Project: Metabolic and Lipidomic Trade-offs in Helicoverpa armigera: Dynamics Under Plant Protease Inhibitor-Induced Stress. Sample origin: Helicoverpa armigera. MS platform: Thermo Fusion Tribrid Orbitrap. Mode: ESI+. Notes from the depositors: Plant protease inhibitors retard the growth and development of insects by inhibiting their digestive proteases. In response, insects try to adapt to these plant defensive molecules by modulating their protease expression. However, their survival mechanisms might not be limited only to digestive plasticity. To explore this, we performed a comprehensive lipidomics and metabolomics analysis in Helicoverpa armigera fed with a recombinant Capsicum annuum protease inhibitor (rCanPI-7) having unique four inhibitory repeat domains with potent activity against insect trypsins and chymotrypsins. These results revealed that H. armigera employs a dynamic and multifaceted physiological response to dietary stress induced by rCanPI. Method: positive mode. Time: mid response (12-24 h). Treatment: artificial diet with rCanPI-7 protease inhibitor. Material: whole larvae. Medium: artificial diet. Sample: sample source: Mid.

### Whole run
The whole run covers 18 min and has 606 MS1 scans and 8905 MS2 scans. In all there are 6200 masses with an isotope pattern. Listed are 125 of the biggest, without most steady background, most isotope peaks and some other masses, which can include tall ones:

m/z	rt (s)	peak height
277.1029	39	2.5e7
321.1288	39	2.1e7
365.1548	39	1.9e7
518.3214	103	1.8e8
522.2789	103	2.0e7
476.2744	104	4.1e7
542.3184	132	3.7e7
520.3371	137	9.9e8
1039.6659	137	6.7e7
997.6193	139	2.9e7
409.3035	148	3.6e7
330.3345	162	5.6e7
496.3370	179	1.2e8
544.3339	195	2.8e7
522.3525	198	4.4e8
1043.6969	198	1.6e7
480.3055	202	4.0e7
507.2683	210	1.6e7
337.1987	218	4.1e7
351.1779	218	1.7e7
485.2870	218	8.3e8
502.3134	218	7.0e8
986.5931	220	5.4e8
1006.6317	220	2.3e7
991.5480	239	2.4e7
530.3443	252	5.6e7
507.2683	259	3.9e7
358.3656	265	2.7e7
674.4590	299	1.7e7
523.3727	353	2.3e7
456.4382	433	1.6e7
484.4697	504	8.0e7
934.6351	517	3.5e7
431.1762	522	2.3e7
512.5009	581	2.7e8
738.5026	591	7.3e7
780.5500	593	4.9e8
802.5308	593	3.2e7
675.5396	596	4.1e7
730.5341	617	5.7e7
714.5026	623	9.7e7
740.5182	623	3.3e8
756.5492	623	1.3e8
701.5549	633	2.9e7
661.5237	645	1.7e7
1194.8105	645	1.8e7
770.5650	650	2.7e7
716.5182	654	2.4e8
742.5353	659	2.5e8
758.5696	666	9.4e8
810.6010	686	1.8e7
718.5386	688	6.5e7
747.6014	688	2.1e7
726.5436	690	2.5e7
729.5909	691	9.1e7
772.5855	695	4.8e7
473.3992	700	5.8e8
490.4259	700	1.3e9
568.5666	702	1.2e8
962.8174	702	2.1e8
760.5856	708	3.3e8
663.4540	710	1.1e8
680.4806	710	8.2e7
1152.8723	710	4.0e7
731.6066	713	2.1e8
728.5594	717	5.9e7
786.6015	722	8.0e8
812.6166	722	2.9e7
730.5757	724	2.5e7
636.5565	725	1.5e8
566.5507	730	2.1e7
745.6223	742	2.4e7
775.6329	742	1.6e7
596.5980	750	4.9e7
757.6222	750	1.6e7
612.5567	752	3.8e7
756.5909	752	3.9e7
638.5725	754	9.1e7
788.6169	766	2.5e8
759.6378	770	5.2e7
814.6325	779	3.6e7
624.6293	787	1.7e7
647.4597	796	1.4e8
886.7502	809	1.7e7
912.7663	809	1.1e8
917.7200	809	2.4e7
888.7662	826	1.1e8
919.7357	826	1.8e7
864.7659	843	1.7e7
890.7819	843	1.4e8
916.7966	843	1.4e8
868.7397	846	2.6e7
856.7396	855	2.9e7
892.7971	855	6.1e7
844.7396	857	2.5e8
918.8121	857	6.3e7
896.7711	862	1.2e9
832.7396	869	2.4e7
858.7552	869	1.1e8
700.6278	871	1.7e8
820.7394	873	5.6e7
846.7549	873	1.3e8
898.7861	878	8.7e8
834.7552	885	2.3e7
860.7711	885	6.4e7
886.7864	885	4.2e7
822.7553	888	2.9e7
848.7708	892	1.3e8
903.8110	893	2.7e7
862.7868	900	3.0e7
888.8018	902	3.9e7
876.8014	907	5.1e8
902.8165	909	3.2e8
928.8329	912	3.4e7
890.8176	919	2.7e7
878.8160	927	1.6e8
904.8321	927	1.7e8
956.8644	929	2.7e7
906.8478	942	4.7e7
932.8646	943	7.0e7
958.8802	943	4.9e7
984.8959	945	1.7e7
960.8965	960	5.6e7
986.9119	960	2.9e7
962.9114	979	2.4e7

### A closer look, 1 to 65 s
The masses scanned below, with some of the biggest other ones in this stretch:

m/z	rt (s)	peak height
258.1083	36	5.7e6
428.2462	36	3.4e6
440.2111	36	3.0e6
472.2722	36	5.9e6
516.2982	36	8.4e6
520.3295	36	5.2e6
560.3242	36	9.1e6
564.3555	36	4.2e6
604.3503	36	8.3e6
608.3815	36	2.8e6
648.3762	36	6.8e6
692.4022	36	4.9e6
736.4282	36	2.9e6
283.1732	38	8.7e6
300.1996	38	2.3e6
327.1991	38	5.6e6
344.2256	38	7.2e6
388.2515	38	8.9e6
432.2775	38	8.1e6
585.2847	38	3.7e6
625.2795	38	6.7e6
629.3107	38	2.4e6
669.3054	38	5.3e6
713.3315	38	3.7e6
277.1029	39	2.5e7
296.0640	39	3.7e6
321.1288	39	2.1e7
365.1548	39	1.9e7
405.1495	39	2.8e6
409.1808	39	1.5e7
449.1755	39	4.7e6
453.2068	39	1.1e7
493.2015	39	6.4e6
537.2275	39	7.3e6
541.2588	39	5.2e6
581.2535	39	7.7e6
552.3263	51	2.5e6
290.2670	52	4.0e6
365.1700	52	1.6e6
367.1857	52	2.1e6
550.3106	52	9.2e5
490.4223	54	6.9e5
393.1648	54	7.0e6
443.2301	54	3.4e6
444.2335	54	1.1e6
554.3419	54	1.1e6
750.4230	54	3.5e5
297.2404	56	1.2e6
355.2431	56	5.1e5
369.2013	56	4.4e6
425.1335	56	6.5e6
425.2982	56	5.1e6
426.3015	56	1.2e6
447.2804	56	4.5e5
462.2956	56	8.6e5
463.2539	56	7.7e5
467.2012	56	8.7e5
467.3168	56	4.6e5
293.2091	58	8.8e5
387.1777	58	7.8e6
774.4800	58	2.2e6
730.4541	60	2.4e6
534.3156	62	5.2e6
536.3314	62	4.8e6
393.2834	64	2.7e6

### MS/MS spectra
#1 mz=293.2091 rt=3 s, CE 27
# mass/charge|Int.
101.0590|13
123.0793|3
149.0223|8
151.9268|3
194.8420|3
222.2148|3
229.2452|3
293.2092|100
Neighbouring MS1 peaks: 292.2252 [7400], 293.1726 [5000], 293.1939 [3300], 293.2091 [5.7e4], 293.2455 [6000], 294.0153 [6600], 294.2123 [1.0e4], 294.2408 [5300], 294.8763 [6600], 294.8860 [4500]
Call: Tentative formulas, best first: C18H29O3+ 0.22.

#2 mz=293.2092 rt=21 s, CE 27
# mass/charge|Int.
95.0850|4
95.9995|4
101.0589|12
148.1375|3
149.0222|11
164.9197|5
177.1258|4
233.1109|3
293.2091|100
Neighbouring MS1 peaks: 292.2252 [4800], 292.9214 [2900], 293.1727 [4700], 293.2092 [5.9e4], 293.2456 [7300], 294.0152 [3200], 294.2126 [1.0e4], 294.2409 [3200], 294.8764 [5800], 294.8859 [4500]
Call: Best ion formula, uncertain: C18H29O3+. A better scan would help confirm this.

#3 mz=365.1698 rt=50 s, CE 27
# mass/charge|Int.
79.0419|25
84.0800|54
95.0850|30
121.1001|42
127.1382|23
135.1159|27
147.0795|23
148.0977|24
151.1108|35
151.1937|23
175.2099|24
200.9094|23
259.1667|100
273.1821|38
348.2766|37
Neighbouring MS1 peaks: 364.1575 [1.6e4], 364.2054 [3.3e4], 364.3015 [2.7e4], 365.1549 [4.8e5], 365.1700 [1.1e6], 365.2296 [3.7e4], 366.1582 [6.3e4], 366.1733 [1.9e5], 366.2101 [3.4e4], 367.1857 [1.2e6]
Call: Fragments with one fitting formula: 95.0850 C7H11+, 84.0800 C5H10N+. Possible markers: 84.0800 (lysine or pipecolate immonium). Tentative formulas, best first: C18H25N2O6+ 0.18.

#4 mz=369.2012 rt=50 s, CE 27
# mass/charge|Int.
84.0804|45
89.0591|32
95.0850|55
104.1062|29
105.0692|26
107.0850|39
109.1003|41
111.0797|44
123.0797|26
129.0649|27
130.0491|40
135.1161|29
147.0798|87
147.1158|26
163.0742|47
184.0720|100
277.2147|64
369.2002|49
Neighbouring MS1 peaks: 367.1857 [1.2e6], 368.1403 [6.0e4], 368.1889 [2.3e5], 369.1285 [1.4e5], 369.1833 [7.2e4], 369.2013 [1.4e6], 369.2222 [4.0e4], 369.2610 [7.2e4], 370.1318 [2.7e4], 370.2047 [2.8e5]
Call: Fragments with one fitting formula: 135.1161 C10H15+, 130.0491 C5H8NO3+, 107.0850 C8H11+, 105.0692 C8H9+, 104.1062 C5H14NO+, 95.0850 C7H11+, 89.0591 C4H9O2+, 84.0804 C5H10N+. Possible markers: 104.1062 (choline), 89.0591 (polyethylene glycol unit), 84.0804 (lysine or pipecolate immonium).

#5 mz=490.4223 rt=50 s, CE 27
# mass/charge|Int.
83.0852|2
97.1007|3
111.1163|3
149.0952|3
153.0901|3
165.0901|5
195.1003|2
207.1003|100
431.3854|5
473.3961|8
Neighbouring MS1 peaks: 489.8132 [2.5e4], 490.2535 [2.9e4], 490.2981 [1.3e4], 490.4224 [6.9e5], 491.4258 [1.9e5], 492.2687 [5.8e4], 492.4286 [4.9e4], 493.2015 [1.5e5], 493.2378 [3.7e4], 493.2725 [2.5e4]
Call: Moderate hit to alpha-TOCHOPHERYL ACETATE, CC(=O)Oc1c(C)c(C)c2c(c1C)CCC(C)(CCCC(C)CCCC(C)CCCC(C)C)O2; C31H52O3 as [M+NH4]+. The formula is firmer than the structure. Chain isomers are possible.
Fragment ions: 83.0852: C6H11+; 97.1007: C7H13+; 111.1163: C8H15+; 149.0952: C10H13O+; 153.0901: C9H13O2+; 165.0901: C10H13O2+; 195.1003: C11H15O3+; 207.1003: C12H15O3+; 431.3854: C29H51O2+

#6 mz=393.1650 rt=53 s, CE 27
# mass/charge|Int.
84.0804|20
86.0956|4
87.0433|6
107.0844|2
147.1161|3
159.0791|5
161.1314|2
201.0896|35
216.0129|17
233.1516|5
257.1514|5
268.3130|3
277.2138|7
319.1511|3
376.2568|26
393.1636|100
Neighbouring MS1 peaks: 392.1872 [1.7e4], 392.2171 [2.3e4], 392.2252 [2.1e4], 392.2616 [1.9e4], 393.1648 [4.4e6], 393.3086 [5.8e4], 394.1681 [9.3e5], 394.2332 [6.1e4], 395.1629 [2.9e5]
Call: Fragments with one fitting formula: 147.1161 C11H15+, 87.0433 C4H7O2+, 86.0956 C5H12N+, 84.0804 C5H10N+. Possible markers: 84.0804 (lysine or pipecolate immonium).

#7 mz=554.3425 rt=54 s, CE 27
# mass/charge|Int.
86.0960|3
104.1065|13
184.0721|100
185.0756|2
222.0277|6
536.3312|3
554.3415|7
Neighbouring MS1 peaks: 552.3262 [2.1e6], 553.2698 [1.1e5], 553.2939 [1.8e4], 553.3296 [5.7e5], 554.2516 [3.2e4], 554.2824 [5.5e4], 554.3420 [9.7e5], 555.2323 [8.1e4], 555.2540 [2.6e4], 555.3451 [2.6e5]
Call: Ion C26H53NO9P+, likely [M+H]+ of C26H52NO9P; structure open. Estimated probability 0.97.
Fragment ions: 104.1065: C5H14NO+; 184.0721: C5H15NO4P+; 554.3415: C26H53NO9P+ precursor
Candidates for C26H52NO9P [M+H]+, with the chance of each: CC(=O)OC(COCCCCCCCCCCCCCCCC(=O)O)COP(=O)([O-])OCC[N+](C)(C)C 0.09; other 0.91

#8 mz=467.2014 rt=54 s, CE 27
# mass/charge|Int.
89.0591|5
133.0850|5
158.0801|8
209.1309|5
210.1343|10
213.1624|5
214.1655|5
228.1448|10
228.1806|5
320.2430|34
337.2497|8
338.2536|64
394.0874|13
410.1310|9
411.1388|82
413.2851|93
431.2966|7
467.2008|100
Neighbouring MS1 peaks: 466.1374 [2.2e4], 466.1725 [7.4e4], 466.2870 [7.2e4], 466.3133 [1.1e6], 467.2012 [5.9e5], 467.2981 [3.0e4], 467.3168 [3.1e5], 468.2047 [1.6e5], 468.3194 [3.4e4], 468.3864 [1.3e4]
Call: Losses from the precursor: C4H8 to 411.1388. Fragments with one fitting formula: 89.0591 C4H9O2+.

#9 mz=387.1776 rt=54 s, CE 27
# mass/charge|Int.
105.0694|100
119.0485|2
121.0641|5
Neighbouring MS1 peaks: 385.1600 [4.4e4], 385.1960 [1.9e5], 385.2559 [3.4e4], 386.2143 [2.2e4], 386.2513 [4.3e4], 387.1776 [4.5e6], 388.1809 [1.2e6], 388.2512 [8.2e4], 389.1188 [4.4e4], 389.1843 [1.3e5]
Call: Tentatively Cc1ccc(C2OC3COC(c4ccc(C)cc4)OC3C(C(O)CO)O2)cc1 (C22H26O6, [M+H]+). Estimated probability 0.66.
Fragment ions: 105.0694: C8H9+; 121.0641: C8H9O+
Candidates for C22H26O6 [M+H]+, with the chance of each: Cc1ccc(C2OC3COC(c4ccc(C)cc4)OC3C(C(O)CO)O2)cc1 0.66; Cc1ccccc1C1OC2COC(c3ccccc3C)OC2C(C(O)CO)O1 0.03; other 0.31

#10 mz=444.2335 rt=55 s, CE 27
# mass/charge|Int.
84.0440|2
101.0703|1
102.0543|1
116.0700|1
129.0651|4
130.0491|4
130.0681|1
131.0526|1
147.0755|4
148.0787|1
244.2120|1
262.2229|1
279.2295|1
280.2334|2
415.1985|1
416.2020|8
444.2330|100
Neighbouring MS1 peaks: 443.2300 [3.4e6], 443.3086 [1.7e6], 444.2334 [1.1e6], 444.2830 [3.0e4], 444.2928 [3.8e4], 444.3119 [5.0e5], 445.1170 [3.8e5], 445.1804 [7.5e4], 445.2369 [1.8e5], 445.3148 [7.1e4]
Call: Losses from the precursor: C2H4 to 416.2020. Fragments with one fitting formula: 130.0491 C5H8NO3+, 116.0700 C5H10NO2+, 102.0543 C4H8NO2+, 101.0703 C4H9N2O+, 84.0440 C4H6NO+. Possible markers: 84.0440 (glutamate or glutamine fragment).

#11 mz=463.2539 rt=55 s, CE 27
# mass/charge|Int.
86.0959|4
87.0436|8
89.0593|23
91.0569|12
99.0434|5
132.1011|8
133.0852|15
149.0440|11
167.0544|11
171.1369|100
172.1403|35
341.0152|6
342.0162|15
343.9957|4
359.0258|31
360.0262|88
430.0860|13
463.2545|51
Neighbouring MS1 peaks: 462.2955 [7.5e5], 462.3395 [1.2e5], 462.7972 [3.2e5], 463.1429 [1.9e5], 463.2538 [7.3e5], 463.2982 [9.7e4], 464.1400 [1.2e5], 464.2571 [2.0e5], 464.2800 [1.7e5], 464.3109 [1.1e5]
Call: Fragments with one fitting formula: 89.0593 C4H9O2+, 87.0436 C4H7O2+. Possible markers: 89.0593 (polyethylene glycol unit).

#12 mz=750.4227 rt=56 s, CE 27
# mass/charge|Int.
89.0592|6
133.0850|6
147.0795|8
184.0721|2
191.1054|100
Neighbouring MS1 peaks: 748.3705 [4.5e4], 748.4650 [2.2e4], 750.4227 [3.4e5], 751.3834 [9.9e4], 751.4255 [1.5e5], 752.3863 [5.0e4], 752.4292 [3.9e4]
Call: Fragments with one fitting formula: 89.0592 C4H9O2+. Tentative formulas, best first: C43H60NO10+ 0.13.

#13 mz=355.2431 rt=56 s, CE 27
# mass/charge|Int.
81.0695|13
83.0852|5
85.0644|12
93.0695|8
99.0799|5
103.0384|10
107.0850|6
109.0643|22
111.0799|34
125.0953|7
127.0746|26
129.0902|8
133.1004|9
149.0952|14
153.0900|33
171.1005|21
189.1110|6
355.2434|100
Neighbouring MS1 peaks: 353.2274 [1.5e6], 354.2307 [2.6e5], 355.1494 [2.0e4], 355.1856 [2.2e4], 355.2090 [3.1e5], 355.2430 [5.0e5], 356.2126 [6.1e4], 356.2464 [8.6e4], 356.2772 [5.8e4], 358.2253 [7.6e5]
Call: Fragments with one fitting formula: 133.1004 C10H13+, 107.0850 C8H11+, 103.0384 C4H7O3+, 93.0695 C7H9+, 83.0852 C6H11+, 81.0695 C6H9+.

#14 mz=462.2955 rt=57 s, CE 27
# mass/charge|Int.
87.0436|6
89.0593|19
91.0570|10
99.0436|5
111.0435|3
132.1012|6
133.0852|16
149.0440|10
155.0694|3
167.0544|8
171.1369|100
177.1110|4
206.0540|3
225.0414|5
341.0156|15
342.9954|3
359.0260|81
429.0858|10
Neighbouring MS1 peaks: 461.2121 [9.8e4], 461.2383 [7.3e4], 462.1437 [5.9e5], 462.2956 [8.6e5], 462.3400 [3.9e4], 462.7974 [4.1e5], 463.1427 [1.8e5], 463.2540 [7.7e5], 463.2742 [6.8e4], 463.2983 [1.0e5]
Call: Reads as siloxane background ion. Estimated probability 0.95. The spectrum may be mixed.

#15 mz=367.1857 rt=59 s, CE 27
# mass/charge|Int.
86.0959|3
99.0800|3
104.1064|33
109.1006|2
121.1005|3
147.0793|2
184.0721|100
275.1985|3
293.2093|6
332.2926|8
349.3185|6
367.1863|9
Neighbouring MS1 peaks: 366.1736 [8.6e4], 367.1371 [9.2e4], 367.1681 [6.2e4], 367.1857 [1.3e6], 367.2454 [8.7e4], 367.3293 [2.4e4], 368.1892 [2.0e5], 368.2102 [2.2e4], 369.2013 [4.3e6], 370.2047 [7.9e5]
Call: Fragments with one fitting formula: 104.1064 C5H14NO+. Possible markers: 104.1064 (choline). Tentative formulas, best first: C18H27N2O6+ 0.29.

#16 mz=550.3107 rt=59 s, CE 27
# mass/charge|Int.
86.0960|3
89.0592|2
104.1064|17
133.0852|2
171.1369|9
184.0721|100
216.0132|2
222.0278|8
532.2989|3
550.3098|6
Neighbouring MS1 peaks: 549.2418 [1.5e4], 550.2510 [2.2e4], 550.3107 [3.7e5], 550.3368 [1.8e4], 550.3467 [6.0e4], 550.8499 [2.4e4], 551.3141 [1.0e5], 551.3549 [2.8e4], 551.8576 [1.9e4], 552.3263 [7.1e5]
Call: The ion is C26H49NO9P+. Estimated probability 0.93.
Fragment ions: 104.1064: C5H14NO+; 171.1369: C10H19O2+; 184.0721: C5H15NO4P+; 550.3098: C26H49NO9P+ precursor

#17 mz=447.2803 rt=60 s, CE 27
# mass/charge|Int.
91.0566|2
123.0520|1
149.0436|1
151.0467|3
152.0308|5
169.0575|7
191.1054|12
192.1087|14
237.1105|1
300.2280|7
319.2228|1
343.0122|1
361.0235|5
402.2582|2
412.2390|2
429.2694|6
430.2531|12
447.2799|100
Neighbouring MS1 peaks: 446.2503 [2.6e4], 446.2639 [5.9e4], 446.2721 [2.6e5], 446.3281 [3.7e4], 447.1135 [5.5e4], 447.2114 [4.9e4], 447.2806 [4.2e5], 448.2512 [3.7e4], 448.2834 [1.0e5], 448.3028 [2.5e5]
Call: Ion C23H40N2NaO5+, likely [M+Na]+ of C23H40N2O5; structure open. This ion alone may not settle the call. Estimated probability 0.81.
Fragment ions: 123.0520: C4H8N2NaO+; 149.0436: C5H9O5+; 151.0467: C5H8N2NaO2+; 152.0308: C5H7NNaO3+; 169.0575: C5H10N2NaO3+; 191.1054: C12H15O2+; 402.2582: C22H37NNaO4+; 429.2694: C23H38N2NaO4+; 430.2531: C23H37NNaO5+; 447.2799: C23H40N2NaO5+ precursor

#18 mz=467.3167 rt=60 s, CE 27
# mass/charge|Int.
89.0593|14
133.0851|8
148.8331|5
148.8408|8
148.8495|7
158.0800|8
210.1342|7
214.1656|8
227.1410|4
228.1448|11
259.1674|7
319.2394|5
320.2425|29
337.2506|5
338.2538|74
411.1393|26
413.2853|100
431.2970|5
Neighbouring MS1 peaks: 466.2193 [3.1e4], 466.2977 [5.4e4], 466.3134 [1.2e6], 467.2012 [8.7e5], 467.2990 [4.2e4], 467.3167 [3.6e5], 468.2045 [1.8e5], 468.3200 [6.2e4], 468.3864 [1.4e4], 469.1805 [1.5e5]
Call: [M+H]+ of C26H43NO6; a weak lead is glycocholic acid, CC(CCC(=O)NCC(=O)O)C1CCC2C3C(O)CC4CC(O)CCC4(C)C3CC(O)C12C or something close to it. What was isolated is the M+1 isotope of that ion. Estimated probability 0.60. The spectrum may be mixed.

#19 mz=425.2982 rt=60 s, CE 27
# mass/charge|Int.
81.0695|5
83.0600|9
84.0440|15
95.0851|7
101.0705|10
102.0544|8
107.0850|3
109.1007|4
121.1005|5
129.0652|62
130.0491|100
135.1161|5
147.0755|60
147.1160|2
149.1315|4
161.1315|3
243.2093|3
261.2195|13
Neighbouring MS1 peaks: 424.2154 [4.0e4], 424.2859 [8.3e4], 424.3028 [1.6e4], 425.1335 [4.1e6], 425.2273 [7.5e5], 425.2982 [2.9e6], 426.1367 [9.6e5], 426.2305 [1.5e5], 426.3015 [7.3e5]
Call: Comes out with scan 17, and together they fit one molecule, C23H40N2O5, as [M+Na]+ there and [M+H]+ here. The ion is then C23H41N2O5+.
Fragment ions: 81.0695: C6H9+; 83.0600: C4H7N2+; 84.0440: C4H6NO+; 95.0851: C7H11+; 101.0705: C4H9N2O+; 102.0544: C4H8NO2+; 121.1005: C9H13+; 129.0652: C5H9N2O2+; 130.0491: C5H8NO3+; 135.1161: C10H15+; 147.0755: C5H11N2O3+; 261.2195: C18H29O+

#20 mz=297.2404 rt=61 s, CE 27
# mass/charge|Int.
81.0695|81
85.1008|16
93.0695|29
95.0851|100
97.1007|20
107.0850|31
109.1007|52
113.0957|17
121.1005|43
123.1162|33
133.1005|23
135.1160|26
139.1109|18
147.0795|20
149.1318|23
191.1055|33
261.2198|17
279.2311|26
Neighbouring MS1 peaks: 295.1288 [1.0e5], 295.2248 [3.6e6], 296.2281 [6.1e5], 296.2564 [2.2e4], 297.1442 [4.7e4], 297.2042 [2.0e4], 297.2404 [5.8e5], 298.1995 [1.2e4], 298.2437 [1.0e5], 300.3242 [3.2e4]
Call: The ion is C18H33O3+. Estimated probability 1.00.
Fragment ions: 81.0695: C6H9+; 85.1008: C6H13+; 93.0695: C7H9+; 95.0851: C7H11+; 97.1007: C7H13+; 107.0850: C8H11+; 109.1007: C8H13+; 113.0957: C7H13O+; 121.1005: C9H13+; 123.1162: C9H15+; 133.1005: C10H13+; 135.1160: C10H15+; 139.1109: C9H15O+; 147.0795: C10H11O+; 149.1318: C11H17+; 261.2198: C18H29O+; 279.2311: C18H31O2+

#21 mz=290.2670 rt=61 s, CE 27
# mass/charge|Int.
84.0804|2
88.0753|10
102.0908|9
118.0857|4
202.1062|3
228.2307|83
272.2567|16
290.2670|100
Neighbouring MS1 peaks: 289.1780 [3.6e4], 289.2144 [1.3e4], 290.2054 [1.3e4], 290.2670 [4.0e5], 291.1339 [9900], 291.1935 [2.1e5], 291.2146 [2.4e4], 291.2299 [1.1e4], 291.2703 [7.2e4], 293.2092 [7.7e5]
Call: Ion C16H36NO3+, likely [M+H]+ of C16H35NO3; structure open. Estimated probability 0.81.
Fragment ions: 88.0753: C4H10NO+; 102.0908: C5H12NO+; 118.0857: C5H12NO2+; 228.2307: C14H30NO+; 272.2567: C16H34NO2+; 290.2670: C16H36NO3+ precursor
Candidates for C16H35NO3 [M+H]+, with the chance of each: N,N-bis(2-hydroxyethyl)dodecan-1-amine oxide, CCCCCCCCCCCC[N+]([O-])(CCO)CCO 0.23; 2-[decyl-[2-(2-hydroxyethoxy)ethyl]amino]ethanol, CCCCCCCCCCN(CCO)CCOCCO 0.21; 1-[bis(2-hydroxyethyl)amino]dodecan-2-ol, CCCCCCCCCCC(O)CN(CCO)CCO 0.05; other 0.51

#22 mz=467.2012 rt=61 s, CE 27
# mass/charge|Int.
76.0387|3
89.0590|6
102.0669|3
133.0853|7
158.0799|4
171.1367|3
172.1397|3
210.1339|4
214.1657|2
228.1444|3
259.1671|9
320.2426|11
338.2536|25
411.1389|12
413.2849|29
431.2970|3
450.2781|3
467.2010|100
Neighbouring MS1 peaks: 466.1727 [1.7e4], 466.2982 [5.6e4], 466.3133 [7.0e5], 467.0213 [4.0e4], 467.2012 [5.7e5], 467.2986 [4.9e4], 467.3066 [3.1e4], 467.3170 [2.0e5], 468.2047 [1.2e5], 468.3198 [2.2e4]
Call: Losses from the precursor: C4H8 to 411.1389. Fragments with one fitting formula: 89.0590 C4H9O2+, 76.0387 C2H6NO2+. Possible markers: 89.0590 (polyethylene glycol unit).

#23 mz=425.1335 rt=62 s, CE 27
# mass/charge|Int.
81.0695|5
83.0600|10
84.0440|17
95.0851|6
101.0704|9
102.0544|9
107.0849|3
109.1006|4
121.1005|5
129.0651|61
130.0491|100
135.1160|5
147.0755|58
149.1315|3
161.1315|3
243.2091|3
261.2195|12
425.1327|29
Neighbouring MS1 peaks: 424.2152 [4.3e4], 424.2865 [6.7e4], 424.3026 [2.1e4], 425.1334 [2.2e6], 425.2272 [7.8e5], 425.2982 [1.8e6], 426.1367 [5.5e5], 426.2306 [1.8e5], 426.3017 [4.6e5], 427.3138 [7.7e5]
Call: Comes out with scan 9, and the two masses fit one molecule, C22H26O6, as [M+H]+ there and [M+K]+ here. The ion is then C22H26KO6+.

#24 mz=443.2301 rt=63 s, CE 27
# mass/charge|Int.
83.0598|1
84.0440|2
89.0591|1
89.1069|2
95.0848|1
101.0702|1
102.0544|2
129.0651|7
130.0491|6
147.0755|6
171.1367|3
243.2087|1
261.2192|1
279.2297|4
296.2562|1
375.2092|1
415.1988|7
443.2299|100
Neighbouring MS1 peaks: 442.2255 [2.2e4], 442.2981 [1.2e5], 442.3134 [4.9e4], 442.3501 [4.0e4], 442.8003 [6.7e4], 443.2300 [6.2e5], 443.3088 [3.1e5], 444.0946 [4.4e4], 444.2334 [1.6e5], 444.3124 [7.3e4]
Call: Losses from the precursor: C2H4 to 415.1988. Fragments with one fitting formula: 130.0491 C5H8NO3+, 102.0544 C4H8NO2+, 101.0702 C4H9N2O+, 89.1069 C4H13N2+, 89.0591 C4H9O2+, 84.0440 C4H6NO+. Possible markers: 84.0440 (glutamate or glutamine fragment). Tentative formulas, best first: C23H31N4O5+ 0.08.

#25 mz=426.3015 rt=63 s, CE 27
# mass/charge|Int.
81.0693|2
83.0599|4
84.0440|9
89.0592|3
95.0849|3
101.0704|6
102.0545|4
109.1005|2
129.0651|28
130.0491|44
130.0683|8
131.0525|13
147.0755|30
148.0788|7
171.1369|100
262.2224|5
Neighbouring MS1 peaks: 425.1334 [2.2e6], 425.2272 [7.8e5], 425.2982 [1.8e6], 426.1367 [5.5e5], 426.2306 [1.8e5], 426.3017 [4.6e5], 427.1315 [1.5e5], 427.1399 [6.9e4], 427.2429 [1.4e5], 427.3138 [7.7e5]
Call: Ion C23H41N2O5+, likely [M+H]+ of C23H40N2O5; structure open. Estimated probability 0.75. Likely class: Carboxylic acids and derivatives. What was isolated is the M+1 isotope of that ion. The spectrum may be mixed.

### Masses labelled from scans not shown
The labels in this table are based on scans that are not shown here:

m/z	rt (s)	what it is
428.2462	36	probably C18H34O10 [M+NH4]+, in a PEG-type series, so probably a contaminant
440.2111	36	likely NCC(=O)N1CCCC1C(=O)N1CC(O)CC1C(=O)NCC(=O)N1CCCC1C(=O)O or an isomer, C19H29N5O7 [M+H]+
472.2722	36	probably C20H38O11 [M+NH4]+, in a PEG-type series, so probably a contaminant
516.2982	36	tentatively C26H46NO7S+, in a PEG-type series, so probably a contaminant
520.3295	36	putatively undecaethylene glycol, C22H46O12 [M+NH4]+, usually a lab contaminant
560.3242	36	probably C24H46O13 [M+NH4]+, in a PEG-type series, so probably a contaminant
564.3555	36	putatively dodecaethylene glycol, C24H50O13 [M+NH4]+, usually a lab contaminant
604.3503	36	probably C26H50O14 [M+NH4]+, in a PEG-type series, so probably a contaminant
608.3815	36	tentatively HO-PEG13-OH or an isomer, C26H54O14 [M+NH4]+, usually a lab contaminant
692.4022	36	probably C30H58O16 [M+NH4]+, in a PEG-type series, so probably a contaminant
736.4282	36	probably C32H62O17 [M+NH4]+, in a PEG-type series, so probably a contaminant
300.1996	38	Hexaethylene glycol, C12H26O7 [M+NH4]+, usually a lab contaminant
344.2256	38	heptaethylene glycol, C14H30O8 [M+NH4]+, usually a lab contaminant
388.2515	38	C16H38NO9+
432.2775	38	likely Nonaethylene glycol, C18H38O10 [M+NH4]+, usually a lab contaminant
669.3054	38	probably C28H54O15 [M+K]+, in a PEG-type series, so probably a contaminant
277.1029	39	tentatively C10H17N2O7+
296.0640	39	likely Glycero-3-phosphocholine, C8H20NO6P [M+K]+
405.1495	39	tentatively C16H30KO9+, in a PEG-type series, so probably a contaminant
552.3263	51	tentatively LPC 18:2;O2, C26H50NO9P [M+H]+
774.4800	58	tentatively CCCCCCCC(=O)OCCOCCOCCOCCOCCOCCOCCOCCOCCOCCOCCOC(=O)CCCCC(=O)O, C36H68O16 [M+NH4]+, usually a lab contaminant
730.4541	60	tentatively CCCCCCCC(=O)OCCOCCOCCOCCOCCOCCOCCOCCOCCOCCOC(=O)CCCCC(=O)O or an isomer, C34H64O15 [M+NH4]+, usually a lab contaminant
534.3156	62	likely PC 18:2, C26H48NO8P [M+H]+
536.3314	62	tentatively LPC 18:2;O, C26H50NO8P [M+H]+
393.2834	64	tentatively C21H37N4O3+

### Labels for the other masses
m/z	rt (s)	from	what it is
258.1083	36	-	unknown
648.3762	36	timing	probably [M+NH4]+ of the molecule that gives 669.3054 (C28H54O15), in a PEG-type series, so probably a contaminant
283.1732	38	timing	probably [M+H]+ of the molecule that gives 300.1996 (Hexaethylene glycol), usually a lab contaminant
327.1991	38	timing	probably [M+H]+ of the molecule that gives 344.2256 (heptaethylene glycol), usually a lab contaminant
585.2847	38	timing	probably [M+K]+ of the molecule that gives 564.3555 (putatively dodecaethylene glycol), usually a lab contaminant
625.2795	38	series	likely an ethoxylated polymer, in a series with steps of C2H4O
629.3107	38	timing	probably [M+K]+ of the molecule that gives 608.3815 (tentatively HO-PEG13-OH or an isomer), usually a lab contaminant
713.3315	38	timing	probably [M+K]+ of the molecule that gives 692.4022 (C30H58O16), in a PEG-type series, so probably a contaminant
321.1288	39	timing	probably [M+K]+ of the molecule that gives 300.1996 (Hexaethylene glycol), usually a lab contaminant
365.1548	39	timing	probably [M+K]+ of the molecule that gives 344.2256 (heptaethylene glycol), usually a lab contaminant
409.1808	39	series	likely an ethoxylated polymer, in a series with steps of C2H4O
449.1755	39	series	likely an ethoxylated polymer, in a series with steps of C2H4O
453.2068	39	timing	probably [M+K]+ of the molecule that gives 432.2775 (likely Nonaethylene glycol), usually a lab contaminant
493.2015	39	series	likely an ethoxylated polymer, in a series with steps of C2H4O
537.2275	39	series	likely an ethoxylated polymer, in a series with steps of C2H4O
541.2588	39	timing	probably [M+K]+ of the molecule that gives 520.3295 (putatively undecaethylene glycol), usually a lab contaminant
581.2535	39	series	likely an ethoxylated polymer, in a series with steps of C2H4O
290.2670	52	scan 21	probably C16H35NO3 [M+H]+
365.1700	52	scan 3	unknown
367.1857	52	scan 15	unknown
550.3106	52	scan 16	C26H49NO9P+
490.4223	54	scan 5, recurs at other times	tentatively alpha-TOCHOPHERYL ACETATE or an isomer, C31H52O3 [M+NH4]+ (perhaps background, or a peak's tail)
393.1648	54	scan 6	unknown
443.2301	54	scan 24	unknown
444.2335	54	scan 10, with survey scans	probably an isotope peak of 443.2301
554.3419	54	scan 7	probably C26H52NO9P [M+H]+
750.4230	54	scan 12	unknown
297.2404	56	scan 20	C18H33O3+
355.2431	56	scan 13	unknown
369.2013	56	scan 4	unknown
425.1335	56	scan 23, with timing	probably [M+K]+ of the molecule that gives 387.1777 (C22H26O6)
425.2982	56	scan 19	probably C23H40N2O5 [M+H]+
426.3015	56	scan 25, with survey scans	probably an isotope peak of 425.2982
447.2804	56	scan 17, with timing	probably [M+Na]+ of the molecule that gives 425.2982 (C23H40N2O5)
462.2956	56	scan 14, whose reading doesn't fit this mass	unknown
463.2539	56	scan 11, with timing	probably [M+K]+ of the molecule that gives 425.2982 (C23H40N2O5)
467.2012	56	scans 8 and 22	unknown
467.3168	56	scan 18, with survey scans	probably an isotope peak of 466.3133
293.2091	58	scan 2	tentatively C18H29O3+
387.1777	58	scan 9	tentatively Cc1ccc(C2OC3COC(c4ccc(C)cc4)OC3C(C(O)CO)O2)cc1, C22H26O6 [M+H]+

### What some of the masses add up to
- At 36 s, 2 masses probably come from one molecule, putatively undecaethylene glycol (C22H46O12), usually a lab contaminant: 520.3295 [M+NH4]+ and 541.2588 [M+K]+.
- At 36 s, 2 masses probably come from one molecule, putatively dodecaethylene glycol (C24H50O13), usually a lab contaminant: 564.3555 [M+NH4]+ and 585.2847 [M+K]+.
- At 36 s, 2 masses probably come from one molecule, tentatively HO-PEG13-OH or an isomer (C26H54O14), usually a lab contaminant: 608.3815 [M+NH4]+ and 629.3107 [M+K]+.
- At 36 s, 2 masses probably come from one molecule, C30H58O16, in a PEG-type series, so probably a contaminant: 692.4022 [M+NH4]+ and 713.3315 [M+K]+.
- At 38 s, 2 masses probably come from one molecule, likely Nonaethylene glycol (C18H38O10), usually a lab contaminant: 432.2775 [M+NH4]+ and 453.2068 [M+K]+.
- At 38 s, 3 masses probably come from one molecule, heptaethylene glycol (C14H30O8), usually a lab contaminant: 344.2256 [M+NH4]+, 327.1991 [M+H]+ and 365.1548 [M+K]+.
- At 38 s, 3 masses probably come from one molecule, Hexaethylene glycol (C12H26O7), usually a lab contaminant: 300.1996 [M+NH4]+, 283.1732 [M+H]+ and 321.1288 [M+K]+.
- At 38 s, 2 masses probably come from one molecule, C28H54O15, in a PEG-type series, so probably a contaminant: 669.3054 [M+K]+ and 648.3762 [M+NH4]+.
- At 56 s, 3 masses probably come from one molecule, C23H40N2O5: 425.2982 [M+H]+, 447.2804 [M+Na]+ and 463.2539 [M+K]+.
- At 58 s, 2 masses probably come from one molecule, tentatively Cc1ccc(C2OC3COC(c4ccc(C)cc4)OC3C(C(O)CO)O2)cc1 (C22H26O6): 387.1777 [M+H]+ and 425.1335 [M+K]+.